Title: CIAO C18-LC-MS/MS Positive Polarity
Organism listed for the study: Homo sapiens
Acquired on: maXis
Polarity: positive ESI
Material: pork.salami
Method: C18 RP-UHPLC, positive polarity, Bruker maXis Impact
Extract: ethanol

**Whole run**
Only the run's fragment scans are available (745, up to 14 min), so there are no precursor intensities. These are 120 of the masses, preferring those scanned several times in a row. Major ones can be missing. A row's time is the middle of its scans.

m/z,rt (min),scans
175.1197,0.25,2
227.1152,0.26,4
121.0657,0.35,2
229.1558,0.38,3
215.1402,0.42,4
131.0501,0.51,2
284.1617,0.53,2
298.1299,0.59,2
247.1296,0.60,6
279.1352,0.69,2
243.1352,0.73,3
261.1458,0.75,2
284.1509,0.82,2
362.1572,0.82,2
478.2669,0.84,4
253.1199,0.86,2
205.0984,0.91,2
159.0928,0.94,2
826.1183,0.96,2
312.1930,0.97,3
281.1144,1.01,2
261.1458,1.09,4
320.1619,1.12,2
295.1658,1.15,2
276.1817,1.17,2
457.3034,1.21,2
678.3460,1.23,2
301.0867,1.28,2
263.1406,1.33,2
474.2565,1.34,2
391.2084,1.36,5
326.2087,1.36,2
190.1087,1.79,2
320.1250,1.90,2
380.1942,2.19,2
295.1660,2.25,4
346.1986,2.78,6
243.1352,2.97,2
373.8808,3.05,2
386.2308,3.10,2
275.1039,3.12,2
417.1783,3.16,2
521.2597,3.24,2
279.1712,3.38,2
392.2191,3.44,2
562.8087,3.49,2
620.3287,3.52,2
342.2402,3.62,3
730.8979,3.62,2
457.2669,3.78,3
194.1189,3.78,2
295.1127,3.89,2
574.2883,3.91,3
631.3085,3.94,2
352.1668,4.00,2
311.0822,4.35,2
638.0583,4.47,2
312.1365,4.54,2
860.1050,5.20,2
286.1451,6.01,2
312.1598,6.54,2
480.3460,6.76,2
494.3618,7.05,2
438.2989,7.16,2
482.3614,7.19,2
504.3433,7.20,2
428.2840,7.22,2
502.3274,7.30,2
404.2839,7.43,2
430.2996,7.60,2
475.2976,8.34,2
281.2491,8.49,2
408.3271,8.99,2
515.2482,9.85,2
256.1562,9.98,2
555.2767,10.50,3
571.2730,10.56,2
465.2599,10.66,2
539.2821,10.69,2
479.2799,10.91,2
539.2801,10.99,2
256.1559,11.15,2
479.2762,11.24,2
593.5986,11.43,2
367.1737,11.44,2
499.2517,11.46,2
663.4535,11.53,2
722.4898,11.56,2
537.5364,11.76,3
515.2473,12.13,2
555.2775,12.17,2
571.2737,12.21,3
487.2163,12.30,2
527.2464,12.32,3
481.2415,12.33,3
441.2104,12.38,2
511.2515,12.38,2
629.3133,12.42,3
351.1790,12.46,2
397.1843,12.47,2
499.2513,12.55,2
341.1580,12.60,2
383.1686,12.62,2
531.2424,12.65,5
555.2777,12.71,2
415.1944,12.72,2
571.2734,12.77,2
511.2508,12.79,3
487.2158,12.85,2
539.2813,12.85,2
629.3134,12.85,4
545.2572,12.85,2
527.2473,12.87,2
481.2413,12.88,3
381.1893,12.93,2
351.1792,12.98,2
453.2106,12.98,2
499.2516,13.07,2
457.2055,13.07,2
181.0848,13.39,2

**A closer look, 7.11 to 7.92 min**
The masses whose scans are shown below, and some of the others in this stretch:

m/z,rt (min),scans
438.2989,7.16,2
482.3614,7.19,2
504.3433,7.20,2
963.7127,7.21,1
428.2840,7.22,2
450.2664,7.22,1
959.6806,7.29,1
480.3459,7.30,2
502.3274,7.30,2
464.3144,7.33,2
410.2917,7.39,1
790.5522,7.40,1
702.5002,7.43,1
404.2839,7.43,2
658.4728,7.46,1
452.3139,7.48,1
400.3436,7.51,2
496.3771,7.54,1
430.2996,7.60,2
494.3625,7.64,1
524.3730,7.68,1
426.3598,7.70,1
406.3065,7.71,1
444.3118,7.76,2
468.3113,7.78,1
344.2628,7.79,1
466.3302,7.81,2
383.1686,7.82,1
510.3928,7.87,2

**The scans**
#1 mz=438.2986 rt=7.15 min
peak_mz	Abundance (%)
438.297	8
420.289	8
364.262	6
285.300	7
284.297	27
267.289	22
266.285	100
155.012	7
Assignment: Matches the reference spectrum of LPE O-16:1: C21H44NO6P, ion [M+H]+. The chain is known only by its carbons and double bonds.
Assigned peaks:
  155.012: C3H8O5P+
  266.285: C18H36N+
  284.297: C18H38NO+
  364.262: C18H39NO4P+ (loss of C3H6O2)
  420.289: C21H43NO5P+ (loss of H2O)
  438.297: precursor

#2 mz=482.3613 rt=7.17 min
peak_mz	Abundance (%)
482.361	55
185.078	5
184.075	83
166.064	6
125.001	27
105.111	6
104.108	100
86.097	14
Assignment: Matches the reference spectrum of LPC O-16:0: C24H52NO6P, ion [M+H]+.
Assigned peaks:
  86.097: C5H12N+
  104.108: C5H14NO+
  125.001: C2H6O4P+
  166.064: C5H13NO3P+
  184.075: C5H15NO4P+
  482.361: precursor

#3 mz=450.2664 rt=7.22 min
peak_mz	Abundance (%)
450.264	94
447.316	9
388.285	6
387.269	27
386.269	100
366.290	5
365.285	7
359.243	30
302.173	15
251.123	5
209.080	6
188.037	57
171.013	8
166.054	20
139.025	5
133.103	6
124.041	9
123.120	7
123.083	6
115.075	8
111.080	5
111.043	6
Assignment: Fragments with one fitting formula: 133.103 C10H13+, 124.041 C6H6NO2+. No formula scored well. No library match.

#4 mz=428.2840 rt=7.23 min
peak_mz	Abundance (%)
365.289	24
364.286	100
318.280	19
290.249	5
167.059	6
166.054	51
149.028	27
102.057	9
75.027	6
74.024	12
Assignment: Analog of FA 18:2 amide of methionine; mass difference +15.9949, +O. Likely C23H41NO4S, observed as [M+H]+. The formula is firmer than the structure.
Assigned peaks:
  102.057: C4H8NO2+
  149.028: C5H9O3S+
  166.054: C5H12NO3S+
  290.249: C19H32NO+
  318.280: C21H36NO+
  364.286: C22H38NO3+ (loss of CH4OS)

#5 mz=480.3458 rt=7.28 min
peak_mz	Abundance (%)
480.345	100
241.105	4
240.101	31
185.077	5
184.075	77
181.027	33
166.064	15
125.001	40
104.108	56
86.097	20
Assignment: Composition C24H51NO6P+; not identified further.
Assigned peaks:
  86.097: C5H12N+
  104.108: C5H14NO+
  125.001: C2H6O4P+
  166.064: C5H13NO3P+
  181.027: C5H10O5P+
  184.075: C5H15NO4P+
  240.101: C8H19NO5P+
  480.345: precursor

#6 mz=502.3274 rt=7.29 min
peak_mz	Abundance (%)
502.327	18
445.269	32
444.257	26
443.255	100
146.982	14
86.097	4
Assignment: C24H50NNaO6P+; most likely C24H50NO6P as [M+Na]+. No structure assigned.
Assigned peaks:
  86.097: C5H12N+
  146.982: C2H5NaO4P+
  443.255: C21H41NaO6P+ (loss of C3H9N)
  445.269: C21H43NaO6P+ (loss of C3H7N)
  502.327: precursor

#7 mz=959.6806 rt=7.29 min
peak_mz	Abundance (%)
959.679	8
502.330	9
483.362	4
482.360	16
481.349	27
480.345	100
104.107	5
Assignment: Elutes with scan 6, and together they fit one molecule, C24H50NO6P, as [M+Na]+ there and [2M+H]+ here. The ion is then C48H101N2O12P2+.
Assigned peaks:
  104.107: C5H14NO+
  959.679: precursor

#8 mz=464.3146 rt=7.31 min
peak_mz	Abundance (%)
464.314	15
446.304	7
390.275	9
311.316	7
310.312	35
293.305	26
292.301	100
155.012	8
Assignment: C23H47NO6P+; most likely C23H46NO6P as [M+H]+. No structure assigned.
Assigned peaks:
  155.012: C3H8O5P+
  292.301: C20H38N+
  310.312: C20H40NO+
  446.304: C23H45NO5P+ (loss of H2O)
  464.314: precursor
Possible structures for C23H46NO6P [M+H]+ (probability):
  CCCCCC=CCC=CCCCCCCCCNCCOP(=O)(O)OCC(O)CO (in silico) 0.14
  something else 0.86

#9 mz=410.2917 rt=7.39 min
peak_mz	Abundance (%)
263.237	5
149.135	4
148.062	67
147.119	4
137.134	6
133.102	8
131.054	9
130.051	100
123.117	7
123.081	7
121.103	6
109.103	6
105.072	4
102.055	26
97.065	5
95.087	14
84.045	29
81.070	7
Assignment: C23H40NO5+; most likely C23H39NO5 as [M+H]+. No structure assigned.
Assigned peaks:
  81.070: C6H9+
  84.045: C4H6NO+
  95.087: C7H11+
  97.065: C6H9O+
  102.055: C4H8NO2+
  121.103: C9H13+
  123.081: C8H11O+
  123.117: C9H15+
  130.051: C5H8NO3+
  133.102: C10H13+
  137.134: C10H17+
  147.119: C11H15+
  148.062: C5H10NO4+
  263.237: C18H31O+

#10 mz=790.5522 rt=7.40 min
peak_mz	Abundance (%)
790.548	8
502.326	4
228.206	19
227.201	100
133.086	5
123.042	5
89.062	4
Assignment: Tentatively CCCCCCCCCCCC(=O)OCCOCCOCCOCCOCCOCCOCCOCCOCCOCCOCCOCCOCCO or a related isomer (C38H76O15, [M+NH4]+).
Assigned peaks:
  89.062: C4H9O2+
  133.086: C6H13O3+
  227.201: C14H27O2+
  502.326: C22H48NO11+

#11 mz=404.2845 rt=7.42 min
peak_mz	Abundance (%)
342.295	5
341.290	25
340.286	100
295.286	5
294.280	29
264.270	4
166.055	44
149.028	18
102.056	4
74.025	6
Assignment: C21H42NO4S+; most likely C21H41NO4S as [M+H]+. No structure assigned.
Assigned peaks:
  74.025: C2H4NO2+
  102.056: C4H8NO2+
  149.028: C5H9O3S+
  166.055: C5H12NO3S+
  264.270: C18H34N+
  294.280: C19H36NO+
  340.286: C20H38NO3+ (loss of CH4OS)
Possible structures for C21H41NO4S [M+H]+ (probability):
  2-(hexadecanoylamino)-4-methylsulfinylbutanoic acid, CCCCCCCCCCCCCCCC(=O)NC(CCS(C)=O)C(=O)O (in silico) 0.14
  something else 0.86

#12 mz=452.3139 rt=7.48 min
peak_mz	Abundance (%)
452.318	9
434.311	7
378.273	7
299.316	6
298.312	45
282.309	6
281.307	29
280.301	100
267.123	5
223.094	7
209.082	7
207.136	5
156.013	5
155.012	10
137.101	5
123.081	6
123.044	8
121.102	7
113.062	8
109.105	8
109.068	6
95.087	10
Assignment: Probably LPE O-17:1, C22H46NO6P, as [M+H]+.
Assigned peaks:
  95.087: C7H11+
  113.062: C6H9O2+
  121.102: C9H13+
  123.044: C7H7O2+
  123.081: C8H11O+
  155.012: C3H8O5P+
  280.301: C19H38N+
  298.312: C19H40NO+
  452.318: precursor

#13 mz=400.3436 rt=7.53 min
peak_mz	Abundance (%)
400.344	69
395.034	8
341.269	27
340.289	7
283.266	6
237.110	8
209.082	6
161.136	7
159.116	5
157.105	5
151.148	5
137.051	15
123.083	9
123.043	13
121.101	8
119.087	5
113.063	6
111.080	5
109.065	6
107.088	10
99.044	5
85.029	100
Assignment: Composition C23H46NO4+; not identified further.
Assigned peaks:
  85.029: C4H5O2+
  99.044: C5H7O2+
  109.065: C7H9O+
  111.080: C7H11O+
  119.087: C9H11+
  121.101: C9H13+
  283.266: C18H35O2+
  340.289: C20H38NO3+ (loss of C3H8O)
  341.269: C20H37O4+ (loss of C3H9N)
  400.344: precursor

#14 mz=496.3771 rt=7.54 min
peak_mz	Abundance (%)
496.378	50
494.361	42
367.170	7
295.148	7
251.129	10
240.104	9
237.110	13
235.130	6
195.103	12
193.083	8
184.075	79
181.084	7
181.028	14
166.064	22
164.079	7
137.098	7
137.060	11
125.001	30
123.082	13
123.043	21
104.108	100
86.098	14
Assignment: A weak lead: LPC O-17:0, C25H54NO6P, [M+H]+.
Assigned peaks:
  86.098: C5H12N+
  104.108: C5H14NO+
  123.082: C8H11O+
  125.001: C2H6O4P+
  137.060: C8H9O2+
  137.098: C9H13O+
  166.064: C5H13NO3P+
  181.028: C5H10O5P+
  184.075: C5H15NO4P+
  195.103: C11H15O3+
  496.378: precursor

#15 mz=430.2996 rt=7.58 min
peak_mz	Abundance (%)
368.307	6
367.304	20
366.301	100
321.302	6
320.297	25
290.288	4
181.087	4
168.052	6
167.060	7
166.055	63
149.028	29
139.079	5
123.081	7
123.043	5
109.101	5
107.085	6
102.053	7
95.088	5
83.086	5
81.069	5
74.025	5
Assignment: C23H44NO4S+; most likely C23H43NO4S as [M+H]+. No structure assigned.
Assigned peaks:
  74.025: C2H4NO2+
  83.086: C6H11+
  107.085: C8H11+
  109.101: C8H13+
  123.081: C8H11O+
  149.028: C5H9O3S+
  166.055: C5H12NO3S+
  181.087: C10H13O3+
  290.288: C20H36N+
  320.297: C21H38NO+
  366.301: C22H40NO3+ (loss of CH4OS)

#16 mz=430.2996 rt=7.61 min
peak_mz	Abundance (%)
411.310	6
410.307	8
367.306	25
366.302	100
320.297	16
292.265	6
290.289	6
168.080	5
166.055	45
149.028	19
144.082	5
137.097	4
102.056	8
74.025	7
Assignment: C23H44NO4S+; most likely C23H43NO4S as [M+H]+. No structure assigned. Class: Carboxylic acids and derivatives.
Assigned peaks:
  74.025: C2H4NO2+
  102.056: C4H8NO2+
  137.097: C9H13O+
  144.082: C10H10N+
  149.028: C5H9O3S+
  166.055: C5H12NO3S+
  292.265: C19H34NO+
  320.297: C21H38NO+
  366.302: C22H40NO3+ (loss of CH4OS)

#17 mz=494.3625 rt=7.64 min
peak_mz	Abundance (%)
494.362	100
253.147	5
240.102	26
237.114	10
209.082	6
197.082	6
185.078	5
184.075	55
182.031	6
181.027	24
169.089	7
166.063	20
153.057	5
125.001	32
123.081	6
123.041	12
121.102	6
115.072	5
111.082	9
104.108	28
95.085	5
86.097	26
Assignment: A weak lead: LPC O-17:1, C25H52NO6P, [M+H]+.
Assigned peaks:
  86.097: C5H12N+
  95.085: C7H11+
  104.108: C5H14NO+
  111.082: C7H11O+
  121.102: C9H13+
  123.081: C8H11O+
  125.001: C2H6O4P+
  153.057: C8H9O3+
  166.063: C5H13NO3P+
  181.027: C5H10O5P+
  184.075: C5H15NO4P+
  240.102: C8H19NO5P+
  494.362: precursor

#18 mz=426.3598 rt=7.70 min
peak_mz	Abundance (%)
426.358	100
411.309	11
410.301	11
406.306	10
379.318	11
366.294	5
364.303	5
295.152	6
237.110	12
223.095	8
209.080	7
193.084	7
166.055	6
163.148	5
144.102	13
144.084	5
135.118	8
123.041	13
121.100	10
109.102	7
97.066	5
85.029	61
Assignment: Composition C25H48NO4+; not identified further.

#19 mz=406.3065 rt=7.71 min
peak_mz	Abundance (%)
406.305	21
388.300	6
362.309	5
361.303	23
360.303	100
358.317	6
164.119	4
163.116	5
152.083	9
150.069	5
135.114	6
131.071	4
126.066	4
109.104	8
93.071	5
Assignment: C23H40N3O3+; most likely C23H39N3O3 as [M+H]+. No structure assigned.
Assigned peaks:
  93.071: C7H9+
  126.066: C5H8N3O+
  131.071: C6H11O3+
  135.114: C5H15N2O2+
  152.083: C7H10N3O+
  164.119: C9H14N3+
  360.303: C22H38N3O+ (loss of CH2O2)
  388.300: C23H38N3O2+ (loss of H2O)
  406.305: precursor

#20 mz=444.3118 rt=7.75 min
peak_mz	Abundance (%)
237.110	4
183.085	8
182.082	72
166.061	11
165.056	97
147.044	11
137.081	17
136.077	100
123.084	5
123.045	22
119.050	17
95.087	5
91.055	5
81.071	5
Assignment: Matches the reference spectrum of FA 18:2 amide of tyrosine: C27H41NO4, ion [M+H]+. Double-bond position and branching are not determined.
Assigned peaks:
  81.071: C6H9+
  91.055: C7H7+
  95.087: C7H11+
  119.050: C8H7O+
  123.045: C7H7O2+
  136.077: C8H10NO+
  147.044: C9H7O2+
  165.056: C9H9O3+
  182.082: C9H12NO3+

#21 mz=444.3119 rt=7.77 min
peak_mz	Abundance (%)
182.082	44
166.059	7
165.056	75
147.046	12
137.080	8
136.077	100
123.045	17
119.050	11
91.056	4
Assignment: [M+H]+ of FA 18:2 amide of tyrosine, C27H41NO4; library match, given at the level the spectrum supports. Double-bond position and branching are not determined.
Assigned peaks:
  91.056: C7H7+
  119.050: C8H7O+
  123.045: C7H7O2+
  136.077: C8H10NO+
  147.046: C9H7O2+
  165.056: C9H9O3+
  182.082: C9H12NO3+

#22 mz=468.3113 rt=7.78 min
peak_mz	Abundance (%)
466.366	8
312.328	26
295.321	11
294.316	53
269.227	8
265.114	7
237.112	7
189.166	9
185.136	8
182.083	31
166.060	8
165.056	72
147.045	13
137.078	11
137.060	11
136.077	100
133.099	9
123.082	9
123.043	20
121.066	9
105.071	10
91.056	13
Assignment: A weak lead: FA 20:4 amide of tyrosine, C29H41NO4, [M+H]+.
Assigned peaks:
  91.056: C7H7+
  105.071: C8H9+
  121.066: C8H9O+
  123.082: C8H11O+
  136.077: C8H10NO+
  137.060: C8H9O2+
  147.045: C9H7O2+
  165.056: C9H9O3+
  182.083: C9H12NO3+
  189.166: C14H21+
  269.227: C20H29+

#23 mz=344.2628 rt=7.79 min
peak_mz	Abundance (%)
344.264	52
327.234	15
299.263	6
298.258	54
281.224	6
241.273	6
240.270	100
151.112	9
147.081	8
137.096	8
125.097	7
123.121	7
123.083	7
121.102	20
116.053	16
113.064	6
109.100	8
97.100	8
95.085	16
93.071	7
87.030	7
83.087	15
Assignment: C19H38NO2S+; most likely C19H37NO2S as [M+H]+. No structure assigned.
Assigned peaks:
  83.087: C6H11+
  93.071: C7H9+
  116.053: C5H10NS+
  121.102: C9H13+
  125.097: C8H13O+
  147.081: C10H11O+
  151.112: C10H15O+
  240.270: C16H34N+
  298.258: C18H36NS+ (loss of CH2O2)
  344.264: precursor
Possible structures for C19H37NO2S [M+H]+ (probability):
  CCCCCCCCCCCCCCCC1NC(C(=O)O)CS1 (in silico) 0.21
  something else 0.79

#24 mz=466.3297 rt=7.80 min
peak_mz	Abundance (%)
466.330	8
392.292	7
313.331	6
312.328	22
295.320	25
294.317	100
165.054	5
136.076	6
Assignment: C23H49NO6P+; most likely C23H48NO6P as [M+H]+. No structure assigned. Class: Glycerophospholipids.
Assigned peaks:
  136.076: C8H10NO+
  294.317: C20H40N+
  312.328: C20H42NO+
  466.330: precursor
Possible structures for C23H48NO6P [M+H]+ (probability):
  CCCCCCCCC=CCCCCCCCCNCCOP(=O)(O)OCC(O)CO (in silico) 0.09
  something else 0.91

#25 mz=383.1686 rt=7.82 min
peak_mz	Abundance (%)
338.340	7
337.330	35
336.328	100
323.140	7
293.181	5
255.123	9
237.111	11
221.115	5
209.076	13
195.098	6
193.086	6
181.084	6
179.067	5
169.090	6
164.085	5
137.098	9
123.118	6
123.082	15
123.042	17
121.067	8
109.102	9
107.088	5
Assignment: Losses from the precursor: C6H10O4 to 237.111. Fragments with one fitting formula: 137.098 C9H13O+, 123.118 C9H15+, 123.082 C8H11O+, 121.067 C8H9O+, 109.102 C8H13+. No formula scored well. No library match.

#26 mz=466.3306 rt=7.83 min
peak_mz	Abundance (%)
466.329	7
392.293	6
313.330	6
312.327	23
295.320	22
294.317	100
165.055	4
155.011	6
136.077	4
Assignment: C23H49NO6P+; most likely C23H48NO6P as [M+H]+. No structure assigned. Class: Glycerophospholipids.
Assigned peaks:
  136.077: C8H10NO+
  155.011: C3H8O5P+
  165.055: C9H9O3+
  294.317: C20H40N+
  312.327: C20H42NO+
  392.293: C20H43NO4P+ (loss of C3H6O2)
  466.329: precursor
Possible structures for C23H48NO6P [M+H]+ (probability):
  CCCCCCCCC=CCCCCCCCCNCCOP(=O)(O)OCC(O)CO (in silico) 0.09
  something else 0.91

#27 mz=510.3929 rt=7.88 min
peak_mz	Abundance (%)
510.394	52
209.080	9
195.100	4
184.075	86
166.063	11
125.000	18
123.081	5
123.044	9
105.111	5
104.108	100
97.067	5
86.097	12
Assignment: Tentative: LPC O-18:0 (C26H56NO6P, [M+H]+). Branching and the place of the chain on the backbone are not determined.
Assigned peaks:
  86.097: C5H12N+
  104.108: C5H14NO+
  125.000: C2H6O4P+
  166.063: C5H13NO3P+
  184.075: C5H15NO4P+
  510.394: precursor

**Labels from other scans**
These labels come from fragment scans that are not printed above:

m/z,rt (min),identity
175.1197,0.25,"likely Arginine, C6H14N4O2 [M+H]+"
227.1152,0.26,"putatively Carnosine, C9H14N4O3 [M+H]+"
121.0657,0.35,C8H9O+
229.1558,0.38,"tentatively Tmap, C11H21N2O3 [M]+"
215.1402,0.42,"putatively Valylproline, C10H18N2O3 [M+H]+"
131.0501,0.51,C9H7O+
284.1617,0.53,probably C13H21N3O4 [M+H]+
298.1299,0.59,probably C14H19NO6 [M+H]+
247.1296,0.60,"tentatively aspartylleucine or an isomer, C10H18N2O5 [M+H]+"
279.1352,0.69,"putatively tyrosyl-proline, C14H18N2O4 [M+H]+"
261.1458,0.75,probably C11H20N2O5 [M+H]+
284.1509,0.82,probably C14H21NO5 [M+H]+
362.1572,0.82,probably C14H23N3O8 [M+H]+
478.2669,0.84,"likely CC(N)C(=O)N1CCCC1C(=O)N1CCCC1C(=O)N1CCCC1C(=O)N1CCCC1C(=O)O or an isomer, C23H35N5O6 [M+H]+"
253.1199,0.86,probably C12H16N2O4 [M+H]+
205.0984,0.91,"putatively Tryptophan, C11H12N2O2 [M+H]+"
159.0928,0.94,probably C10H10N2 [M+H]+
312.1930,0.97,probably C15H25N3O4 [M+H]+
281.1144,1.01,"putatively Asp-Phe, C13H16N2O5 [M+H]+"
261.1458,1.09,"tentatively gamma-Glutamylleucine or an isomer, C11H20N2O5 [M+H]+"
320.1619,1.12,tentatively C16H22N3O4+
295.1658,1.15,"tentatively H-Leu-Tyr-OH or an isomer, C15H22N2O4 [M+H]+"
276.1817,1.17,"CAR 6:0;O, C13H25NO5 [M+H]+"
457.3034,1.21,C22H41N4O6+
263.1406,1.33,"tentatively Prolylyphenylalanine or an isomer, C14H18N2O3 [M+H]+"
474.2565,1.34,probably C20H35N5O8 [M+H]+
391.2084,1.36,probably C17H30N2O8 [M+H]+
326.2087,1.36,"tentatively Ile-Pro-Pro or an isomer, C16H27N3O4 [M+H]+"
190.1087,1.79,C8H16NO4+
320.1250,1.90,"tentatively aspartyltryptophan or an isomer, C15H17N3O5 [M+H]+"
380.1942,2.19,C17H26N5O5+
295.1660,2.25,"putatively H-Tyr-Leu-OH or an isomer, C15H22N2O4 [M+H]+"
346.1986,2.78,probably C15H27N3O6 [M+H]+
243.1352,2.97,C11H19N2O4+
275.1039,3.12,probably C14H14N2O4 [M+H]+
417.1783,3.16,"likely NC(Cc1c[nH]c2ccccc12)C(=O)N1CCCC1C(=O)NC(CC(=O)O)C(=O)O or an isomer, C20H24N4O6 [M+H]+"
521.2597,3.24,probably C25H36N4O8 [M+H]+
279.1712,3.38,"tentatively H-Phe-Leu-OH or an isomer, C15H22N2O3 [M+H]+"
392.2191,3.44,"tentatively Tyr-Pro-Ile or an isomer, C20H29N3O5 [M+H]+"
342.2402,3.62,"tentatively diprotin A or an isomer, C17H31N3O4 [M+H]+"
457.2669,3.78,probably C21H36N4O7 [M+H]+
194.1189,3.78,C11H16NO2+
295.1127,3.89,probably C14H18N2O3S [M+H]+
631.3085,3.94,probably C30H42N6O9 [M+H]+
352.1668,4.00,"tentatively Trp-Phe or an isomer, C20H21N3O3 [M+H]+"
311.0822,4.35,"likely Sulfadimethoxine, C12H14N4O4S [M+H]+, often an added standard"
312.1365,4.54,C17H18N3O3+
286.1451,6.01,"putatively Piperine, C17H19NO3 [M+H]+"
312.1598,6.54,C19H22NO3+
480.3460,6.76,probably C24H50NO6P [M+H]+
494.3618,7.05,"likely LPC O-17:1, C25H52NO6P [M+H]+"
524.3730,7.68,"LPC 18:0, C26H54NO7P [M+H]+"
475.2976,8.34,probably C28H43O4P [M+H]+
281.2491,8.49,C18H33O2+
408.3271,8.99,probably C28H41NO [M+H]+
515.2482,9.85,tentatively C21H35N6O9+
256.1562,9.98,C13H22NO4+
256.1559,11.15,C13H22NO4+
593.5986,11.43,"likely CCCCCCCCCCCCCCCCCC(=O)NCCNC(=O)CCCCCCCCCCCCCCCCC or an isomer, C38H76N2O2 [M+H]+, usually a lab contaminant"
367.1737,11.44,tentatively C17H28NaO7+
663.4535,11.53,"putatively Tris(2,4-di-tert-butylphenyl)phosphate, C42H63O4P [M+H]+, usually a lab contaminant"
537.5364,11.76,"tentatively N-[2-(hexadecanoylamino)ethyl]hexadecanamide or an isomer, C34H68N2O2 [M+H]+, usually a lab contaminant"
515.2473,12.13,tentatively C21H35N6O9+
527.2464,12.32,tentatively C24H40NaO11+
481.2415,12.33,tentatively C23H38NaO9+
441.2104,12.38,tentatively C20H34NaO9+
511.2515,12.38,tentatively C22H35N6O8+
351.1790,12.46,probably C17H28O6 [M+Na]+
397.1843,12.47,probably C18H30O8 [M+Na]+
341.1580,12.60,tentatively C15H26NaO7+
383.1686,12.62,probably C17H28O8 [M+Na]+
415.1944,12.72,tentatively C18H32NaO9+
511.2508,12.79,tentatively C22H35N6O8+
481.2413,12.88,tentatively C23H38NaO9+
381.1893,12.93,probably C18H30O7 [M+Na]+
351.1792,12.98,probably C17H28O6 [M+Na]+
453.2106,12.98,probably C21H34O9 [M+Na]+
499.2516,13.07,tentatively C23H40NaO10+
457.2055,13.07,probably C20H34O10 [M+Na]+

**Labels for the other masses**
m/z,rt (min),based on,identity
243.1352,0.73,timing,probably [M+H-H2O]+ of the molecule that gives 261.1458 (C11H20N2O5)
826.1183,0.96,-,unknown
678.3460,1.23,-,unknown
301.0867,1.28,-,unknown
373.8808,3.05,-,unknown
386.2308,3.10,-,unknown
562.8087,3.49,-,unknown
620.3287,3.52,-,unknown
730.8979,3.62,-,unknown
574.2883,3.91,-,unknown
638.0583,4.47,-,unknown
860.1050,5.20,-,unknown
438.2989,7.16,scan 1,"putatively LPE O-16:1, C21H44NO6P [M+H]+"
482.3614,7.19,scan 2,"putatively LPC O-16:0, C24H52NO6P [M+H]+"
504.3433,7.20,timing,probably [M+Na]+ of the molecule that gives 482.3614 (putatively LPC O-16:0)
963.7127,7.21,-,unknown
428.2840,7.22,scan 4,probably C23H41NO4S [M+H]+
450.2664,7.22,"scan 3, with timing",probably [M+Na]+ of the molecule that gives 428.2840 (C23H41NO4S)
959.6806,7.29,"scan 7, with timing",probably [2M+H]+ of the molecule that gives 502.3274 (C24H50NO6P)
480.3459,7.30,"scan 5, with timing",probably [M+H]+ of the molecule that gives 502.3274 (C24H50NO6P)
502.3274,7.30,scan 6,probably C24H50NO6P [M+Na]+
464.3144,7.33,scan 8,probably C23H46NO6P [M+H]+
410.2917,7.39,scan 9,probably C23H39NO5 [M+H]+
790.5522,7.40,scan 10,"tentatively CCCCCCCCCCCC(=O)OCCOCCOCCOCCOCCOCCOCCOCCOCCOCCOCCOCCOCCO or an isomer, C38H76O15 [M+NH4]+, usually a lab contaminant"
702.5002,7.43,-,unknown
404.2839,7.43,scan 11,probably C21H41NO4S [M+H]+
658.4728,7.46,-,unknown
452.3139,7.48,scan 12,"likely LPE O-17:1, C22H46NO6P [M+H]+"
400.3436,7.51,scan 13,C23H46NO4+
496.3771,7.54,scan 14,"tentatively LPC O-17:0, C25H54NO6P [M+H]+"
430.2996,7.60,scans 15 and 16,probably C23H43NO4S [M+H]+
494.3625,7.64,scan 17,"tentatively LPC O-17:1, C25H52NO6P [M+H]+"
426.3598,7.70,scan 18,probably C25H48NO4+
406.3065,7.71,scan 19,probably C23H39N3O3 [M+H]+
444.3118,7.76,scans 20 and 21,"putatively FA 18:2 amide of tyrosine, C27H41NO4 [M+H]+"
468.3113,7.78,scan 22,"tentatively FA 20:4 amide of tyrosine, C29H41NO4 [M+H]+"
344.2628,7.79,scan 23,probably C19H37NO2S [M+H]+
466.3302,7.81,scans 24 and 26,probably C23H48NO6P [M+H]+
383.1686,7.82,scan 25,unknown
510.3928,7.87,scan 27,"tentatively LPC O-18:0 or an isomer, C26H56NO6P [M+H]+"
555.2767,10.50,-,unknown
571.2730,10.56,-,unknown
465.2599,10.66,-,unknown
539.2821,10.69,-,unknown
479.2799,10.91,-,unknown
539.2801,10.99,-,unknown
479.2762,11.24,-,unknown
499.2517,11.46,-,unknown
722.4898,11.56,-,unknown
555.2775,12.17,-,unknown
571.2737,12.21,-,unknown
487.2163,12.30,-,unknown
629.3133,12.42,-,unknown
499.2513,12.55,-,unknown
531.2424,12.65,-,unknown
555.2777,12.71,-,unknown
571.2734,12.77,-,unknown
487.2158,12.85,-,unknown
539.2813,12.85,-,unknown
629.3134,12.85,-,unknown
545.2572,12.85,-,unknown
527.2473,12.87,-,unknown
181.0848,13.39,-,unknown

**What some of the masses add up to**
- At 0.75 min, 2 masses probably come from one molecule, C11H20N2O5: 261.1458 [M+H]+ and 243.1352 [M+H-H2O]+.
- At 7.19 min, 2 masses probably come from one molecule, putatively LPC O-16:0 (C24H52NO6P): 482.3614 [M+H]+ and 504.3433 [M+Na]+.
- At 7.22 min, 2 masses probably come from one molecule, C23H41NO4S: 428.2840 [M+H]+ and 450.2664 [M+Na]+.
- At 7.30 min, 3 masses probably come from one molecule, C24H50NO6P: 502.3274 [M+Na]+, 480.3459 [M+H]+ and 959.6806 [2M+H]+.